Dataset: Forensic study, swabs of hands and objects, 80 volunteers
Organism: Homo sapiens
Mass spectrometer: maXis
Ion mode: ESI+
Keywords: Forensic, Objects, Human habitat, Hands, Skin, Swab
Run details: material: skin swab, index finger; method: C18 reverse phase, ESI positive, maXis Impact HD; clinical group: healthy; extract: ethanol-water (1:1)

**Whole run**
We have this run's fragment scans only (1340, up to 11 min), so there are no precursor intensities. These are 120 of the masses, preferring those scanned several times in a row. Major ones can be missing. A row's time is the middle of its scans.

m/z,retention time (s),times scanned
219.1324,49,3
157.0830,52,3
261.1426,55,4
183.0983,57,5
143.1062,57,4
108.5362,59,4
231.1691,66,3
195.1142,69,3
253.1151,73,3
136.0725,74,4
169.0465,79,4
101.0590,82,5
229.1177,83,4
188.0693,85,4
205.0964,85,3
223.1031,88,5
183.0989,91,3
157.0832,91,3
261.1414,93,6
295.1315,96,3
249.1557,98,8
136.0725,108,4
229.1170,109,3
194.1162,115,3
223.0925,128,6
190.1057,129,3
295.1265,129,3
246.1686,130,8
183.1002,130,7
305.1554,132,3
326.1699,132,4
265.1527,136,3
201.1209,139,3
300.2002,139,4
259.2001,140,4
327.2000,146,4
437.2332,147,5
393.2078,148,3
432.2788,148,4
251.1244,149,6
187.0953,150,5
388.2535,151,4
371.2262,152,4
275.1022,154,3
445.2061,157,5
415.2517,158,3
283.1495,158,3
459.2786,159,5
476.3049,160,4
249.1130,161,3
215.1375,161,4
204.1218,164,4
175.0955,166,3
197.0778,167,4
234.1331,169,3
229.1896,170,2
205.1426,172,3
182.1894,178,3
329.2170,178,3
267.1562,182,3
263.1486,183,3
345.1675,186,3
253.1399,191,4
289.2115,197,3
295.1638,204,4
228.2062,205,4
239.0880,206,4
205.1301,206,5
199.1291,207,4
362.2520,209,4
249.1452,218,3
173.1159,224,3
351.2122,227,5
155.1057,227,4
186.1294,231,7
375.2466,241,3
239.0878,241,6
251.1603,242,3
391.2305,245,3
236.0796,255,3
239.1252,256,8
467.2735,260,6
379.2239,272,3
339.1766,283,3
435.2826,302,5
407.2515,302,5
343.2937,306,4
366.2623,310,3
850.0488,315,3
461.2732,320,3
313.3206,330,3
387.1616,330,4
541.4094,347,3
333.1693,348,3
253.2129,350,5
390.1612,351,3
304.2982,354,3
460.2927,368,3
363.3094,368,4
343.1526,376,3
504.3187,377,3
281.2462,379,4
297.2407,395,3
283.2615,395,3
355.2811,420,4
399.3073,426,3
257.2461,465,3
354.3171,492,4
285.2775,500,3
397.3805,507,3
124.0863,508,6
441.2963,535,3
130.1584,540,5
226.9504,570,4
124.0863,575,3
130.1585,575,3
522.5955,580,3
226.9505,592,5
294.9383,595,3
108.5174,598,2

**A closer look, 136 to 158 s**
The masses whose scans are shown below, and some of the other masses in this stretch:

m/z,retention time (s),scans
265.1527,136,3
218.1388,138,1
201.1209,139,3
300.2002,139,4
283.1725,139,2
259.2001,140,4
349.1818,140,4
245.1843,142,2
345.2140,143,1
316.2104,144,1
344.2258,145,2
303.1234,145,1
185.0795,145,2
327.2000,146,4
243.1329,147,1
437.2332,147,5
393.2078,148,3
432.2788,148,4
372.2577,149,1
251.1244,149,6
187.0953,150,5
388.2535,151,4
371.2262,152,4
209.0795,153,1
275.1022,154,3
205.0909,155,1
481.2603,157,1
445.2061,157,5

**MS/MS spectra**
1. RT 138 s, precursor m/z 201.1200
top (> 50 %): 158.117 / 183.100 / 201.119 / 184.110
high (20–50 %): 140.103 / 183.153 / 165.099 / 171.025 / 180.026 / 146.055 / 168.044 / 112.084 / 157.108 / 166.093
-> Losses from the precursor: 2 H2O to 165.099.

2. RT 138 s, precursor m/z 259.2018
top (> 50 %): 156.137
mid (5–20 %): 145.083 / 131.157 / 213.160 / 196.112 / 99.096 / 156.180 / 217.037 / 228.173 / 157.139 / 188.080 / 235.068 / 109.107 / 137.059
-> Losses from the precursor: C2H6O to 213.160.

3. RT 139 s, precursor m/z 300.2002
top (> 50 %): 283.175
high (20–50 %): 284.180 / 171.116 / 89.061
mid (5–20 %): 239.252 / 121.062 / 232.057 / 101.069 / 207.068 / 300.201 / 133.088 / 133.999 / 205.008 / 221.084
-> Tentative composition C12H30NO7+. This scan alone may not settle the call. Much of the strong signal is not assigned to this ion.

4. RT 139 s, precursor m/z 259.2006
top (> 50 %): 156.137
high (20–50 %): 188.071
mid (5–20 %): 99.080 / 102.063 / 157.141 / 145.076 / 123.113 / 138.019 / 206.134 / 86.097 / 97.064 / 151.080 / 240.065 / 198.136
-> Candidate ion formulas, none certain: C13H27N2O3+, score 0.09.

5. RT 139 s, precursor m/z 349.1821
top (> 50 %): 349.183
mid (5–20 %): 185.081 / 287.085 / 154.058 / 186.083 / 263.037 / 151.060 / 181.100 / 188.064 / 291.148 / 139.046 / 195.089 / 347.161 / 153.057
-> Tentative composition C14H30NaO8+. This ion alone may not settle the call.

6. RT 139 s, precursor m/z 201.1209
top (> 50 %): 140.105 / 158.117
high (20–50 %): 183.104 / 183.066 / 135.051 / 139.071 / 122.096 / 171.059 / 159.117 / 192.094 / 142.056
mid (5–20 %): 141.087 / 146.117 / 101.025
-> Unassigned.

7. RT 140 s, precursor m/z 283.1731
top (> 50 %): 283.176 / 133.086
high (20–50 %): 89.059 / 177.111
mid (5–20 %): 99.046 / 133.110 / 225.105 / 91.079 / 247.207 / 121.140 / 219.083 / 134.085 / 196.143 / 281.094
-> Ion formula C12H27O7+; adduct and structure open. This scan alone may not settle the call. Much of the strong signal is not assigned to this ion.

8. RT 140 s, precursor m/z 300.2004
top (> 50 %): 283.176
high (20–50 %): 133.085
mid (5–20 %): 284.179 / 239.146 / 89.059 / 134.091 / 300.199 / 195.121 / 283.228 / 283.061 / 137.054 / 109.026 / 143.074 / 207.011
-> Low-mass fragments fit 89.059 C4H9O2+.

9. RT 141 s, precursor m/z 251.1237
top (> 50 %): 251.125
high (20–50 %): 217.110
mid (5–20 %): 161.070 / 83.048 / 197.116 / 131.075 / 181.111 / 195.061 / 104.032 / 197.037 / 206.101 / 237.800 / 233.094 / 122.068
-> Tentative composition C12H20NaO4+. This ion alone may not settle the call. Much of the strong signal is not assigned to this ion.

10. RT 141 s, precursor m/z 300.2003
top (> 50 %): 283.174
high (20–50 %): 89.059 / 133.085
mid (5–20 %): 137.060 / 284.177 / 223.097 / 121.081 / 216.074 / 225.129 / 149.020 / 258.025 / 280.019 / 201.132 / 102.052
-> Losses from the precursor: NH3 to 283.174. Low-mass fragments fit 89.059 C4H9O2+. Often a marker: 89.059 (polyethylene glycol unit); isomers are possible.

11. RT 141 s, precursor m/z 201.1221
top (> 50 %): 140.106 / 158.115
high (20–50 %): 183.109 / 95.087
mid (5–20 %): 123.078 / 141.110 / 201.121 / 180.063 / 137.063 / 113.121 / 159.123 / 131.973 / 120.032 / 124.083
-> Likely formula C9H16N2O3 ([M+H]+, ion C9H17N2O3+).

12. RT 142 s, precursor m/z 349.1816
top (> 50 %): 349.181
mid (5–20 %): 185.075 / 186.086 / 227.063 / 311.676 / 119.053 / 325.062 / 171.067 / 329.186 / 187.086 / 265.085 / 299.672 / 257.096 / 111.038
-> Ion formula C14H30NaO8+; adduct and structure open. This ion alone may not settle the call.

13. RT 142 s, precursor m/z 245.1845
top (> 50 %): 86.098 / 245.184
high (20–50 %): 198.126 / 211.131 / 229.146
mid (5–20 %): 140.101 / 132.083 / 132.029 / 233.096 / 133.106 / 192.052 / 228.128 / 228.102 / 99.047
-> Tentative composition C12H25N2O3+. This spectrum alone may not be enough to confirm it. Much of the strong signal is not assigned to this ion.

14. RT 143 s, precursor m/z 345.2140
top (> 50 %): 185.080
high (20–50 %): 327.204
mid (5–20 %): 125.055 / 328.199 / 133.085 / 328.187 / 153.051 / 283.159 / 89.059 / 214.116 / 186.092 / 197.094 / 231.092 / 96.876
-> Losses from the precursor: NH3 to 328.187, H2O to 327.204. Low-mass fragments fit 89.059 C4H9O2+. Candidate ion formulas, none certain: C15H29N4O5+, score 0.26.

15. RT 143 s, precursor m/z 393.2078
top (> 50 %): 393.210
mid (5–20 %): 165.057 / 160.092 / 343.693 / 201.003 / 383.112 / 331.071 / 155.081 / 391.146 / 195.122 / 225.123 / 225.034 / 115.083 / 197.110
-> Ion formula C16H34NaO9+; adduct and structure open. This ion alone may not settle the call.

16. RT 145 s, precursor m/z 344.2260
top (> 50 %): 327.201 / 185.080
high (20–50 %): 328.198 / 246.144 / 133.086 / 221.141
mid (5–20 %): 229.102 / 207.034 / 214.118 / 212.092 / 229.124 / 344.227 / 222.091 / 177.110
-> Tentative composition C14H34NO8+. This scan alone may not settle the call.

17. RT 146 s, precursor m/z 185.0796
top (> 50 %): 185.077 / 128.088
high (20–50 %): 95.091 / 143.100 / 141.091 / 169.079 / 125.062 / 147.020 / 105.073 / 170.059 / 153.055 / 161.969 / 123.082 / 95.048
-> Losses from the precursor: CH4O to 153.055, CO2 to 141.091. Low-mass fragments fit 153.055 C8H9O3+.

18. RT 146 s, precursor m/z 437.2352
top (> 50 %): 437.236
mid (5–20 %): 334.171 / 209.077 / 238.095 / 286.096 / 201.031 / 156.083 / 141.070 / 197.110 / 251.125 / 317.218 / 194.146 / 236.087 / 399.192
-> Tentative composition C18H38NaO10+. This ion alone may not settle the call.

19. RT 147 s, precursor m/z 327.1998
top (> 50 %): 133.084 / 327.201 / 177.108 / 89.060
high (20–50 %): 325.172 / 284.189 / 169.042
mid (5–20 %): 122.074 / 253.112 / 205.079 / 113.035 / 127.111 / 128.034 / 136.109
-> Tentative composition C14H31O8+. Much of the strong signal is not assigned to this ion.

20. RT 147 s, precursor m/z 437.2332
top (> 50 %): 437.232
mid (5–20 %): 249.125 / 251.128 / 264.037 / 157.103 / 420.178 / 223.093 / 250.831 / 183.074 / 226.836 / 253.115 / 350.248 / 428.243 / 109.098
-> Ion formula C18H38NaO10+; adduct and structure open. This ion alone may not settle the call.

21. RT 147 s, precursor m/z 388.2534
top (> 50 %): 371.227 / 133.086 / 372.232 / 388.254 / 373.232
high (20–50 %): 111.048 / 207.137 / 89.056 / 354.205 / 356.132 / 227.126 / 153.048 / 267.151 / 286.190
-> Ion formula C16H38NO9+; adduct and structure open. This scan alone may not settle the call. Much of the strong signal is not assigned to this ion.

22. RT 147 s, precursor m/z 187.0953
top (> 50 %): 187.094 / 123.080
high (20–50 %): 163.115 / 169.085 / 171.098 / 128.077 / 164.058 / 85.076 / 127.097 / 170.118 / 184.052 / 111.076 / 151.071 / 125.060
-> Losses from the precursor: H2O to 169.085, CH2O2 + H2O to 123.080. Low-mass fragments fit 85.076 C4H9N2+.

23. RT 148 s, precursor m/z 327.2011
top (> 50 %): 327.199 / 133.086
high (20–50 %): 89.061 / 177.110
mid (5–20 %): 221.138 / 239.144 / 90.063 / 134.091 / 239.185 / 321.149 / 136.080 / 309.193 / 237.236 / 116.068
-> Tentatively heptaethylene glycol, OCCOCCOCCOCCOCCOCCOCCO (C14H30O8, [M+H]+). Estimated probability 0.62. Likely class: Organooxygen compounds.
Peak formulas, by exact mass: m/z 133.086 C6H13O3+ | m/z 177.110 C8H17O4+ | m/z 221.138 C10H21O5+ | m/z 327.199 precursor
Candidates for C14H30O8 [M+H]+, with the chance of each: heptaethylene glycol, OCCOCCOCCOCCOCCOCCOCCO 0.62 | other 0.38

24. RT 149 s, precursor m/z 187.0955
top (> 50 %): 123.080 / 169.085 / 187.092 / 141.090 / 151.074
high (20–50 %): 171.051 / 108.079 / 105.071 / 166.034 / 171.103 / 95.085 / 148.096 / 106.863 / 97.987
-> Losses from the precursor: H2O to 169.085, 2 H2O to 151.074, CH2O2 to 141.090, CH2O2 + H2O to 123.080. Candidate ion formulas, none certain: C9H15O4+, score 0.90. The first would be C9H14O4 as [M+H]+. Assuming C9H15O4+: fragments: 169.085 C9H13O3+, 141.090 C8H13O2+, 123.080 C8H11O+, 105.071 C8H9+, 95.085 C7H11+. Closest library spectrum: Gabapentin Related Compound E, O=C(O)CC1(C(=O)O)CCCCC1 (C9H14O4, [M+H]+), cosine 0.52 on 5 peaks; too weak to name it.

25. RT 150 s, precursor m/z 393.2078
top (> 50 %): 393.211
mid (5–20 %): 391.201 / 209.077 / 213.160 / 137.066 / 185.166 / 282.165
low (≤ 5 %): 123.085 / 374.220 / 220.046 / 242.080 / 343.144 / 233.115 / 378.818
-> Tentative composition C16H34NaO9+. This ion alone may not settle the call.

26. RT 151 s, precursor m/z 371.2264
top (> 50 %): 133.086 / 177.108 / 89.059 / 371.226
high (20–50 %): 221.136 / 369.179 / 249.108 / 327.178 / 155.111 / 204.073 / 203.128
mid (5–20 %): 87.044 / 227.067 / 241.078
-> Tentative composition C16H35O9+. Much of the strong signal is not assigned to this ion.

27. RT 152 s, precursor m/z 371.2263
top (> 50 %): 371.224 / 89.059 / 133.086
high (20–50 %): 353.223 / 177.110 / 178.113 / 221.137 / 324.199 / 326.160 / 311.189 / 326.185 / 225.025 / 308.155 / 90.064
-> Tentative composition C16H35O9+. Much of the strong signal is not assigned to this ion.

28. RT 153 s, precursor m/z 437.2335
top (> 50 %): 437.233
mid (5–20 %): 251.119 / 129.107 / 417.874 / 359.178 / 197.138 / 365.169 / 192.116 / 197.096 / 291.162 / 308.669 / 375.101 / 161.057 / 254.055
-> Ion formula C18H38NaO10+; adduct and structure open. This ion alone may not settle the call.

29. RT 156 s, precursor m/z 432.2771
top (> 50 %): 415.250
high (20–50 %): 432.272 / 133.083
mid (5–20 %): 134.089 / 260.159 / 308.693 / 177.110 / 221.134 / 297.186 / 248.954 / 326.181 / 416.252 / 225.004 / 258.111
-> Tentative composition C18H42NO10+. This scan alone may not settle the call.

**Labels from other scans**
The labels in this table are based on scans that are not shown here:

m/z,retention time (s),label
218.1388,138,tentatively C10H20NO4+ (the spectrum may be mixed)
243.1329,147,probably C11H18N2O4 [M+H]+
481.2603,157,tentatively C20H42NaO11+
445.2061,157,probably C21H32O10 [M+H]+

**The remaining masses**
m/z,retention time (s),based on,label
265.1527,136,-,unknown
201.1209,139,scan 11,probably C9H16N2O3 [M+H]+
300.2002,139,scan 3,"tentatively C12H30NO7+ (the spectrum may be mixed), in a PEG-type series, so probably a contaminant"
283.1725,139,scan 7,"probably C12H27O7+ (the spectrum may be mixed), in a PEG-type series, so probably a contaminant"
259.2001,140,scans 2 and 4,unknown
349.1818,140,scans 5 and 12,tentatively C14H30NaO8+
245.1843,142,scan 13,tentatively C12H25N2O3+ (the spectrum may be mixed)
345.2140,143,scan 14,unknown
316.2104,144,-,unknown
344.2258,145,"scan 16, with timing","probably [M+NH4]+ of the molecule that gives 327.2000 (tentatively heptaethylene glycol), usually a lab contaminant"
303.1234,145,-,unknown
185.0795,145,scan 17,unknown
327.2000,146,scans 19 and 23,"tentatively heptaethylene glycol, C14H30O8 [M+H]+, usually a lab contaminant"
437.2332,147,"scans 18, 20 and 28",tentatively C18H38NaO10+
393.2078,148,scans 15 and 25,probably C16H34NaO9+
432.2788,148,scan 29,"tentatively C18H42NO10+, in a PEG-type series, so probably a contaminant"
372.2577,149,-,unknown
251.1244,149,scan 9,tentatively C12H20NaO4+ (the spectrum may be mixed)
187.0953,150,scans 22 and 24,unknown
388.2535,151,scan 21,"probably C16H38NO9+ (the spectrum may be mixed), in a PEG-type series, so probably a contaminant"
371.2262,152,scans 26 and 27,"tentatively C16H35O9+ (the spectrum may be mixed), in a PEG-type series, so probably a contaminant"
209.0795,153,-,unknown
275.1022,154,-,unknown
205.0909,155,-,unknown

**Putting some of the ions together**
- At 146 s, 2 masses probably come from one molecule, tentatively heptaethylene glycol (C14H30O8), usually a lab contaminant: 327.2000 [M+H]+ and 344.2258 [M+NH4]+.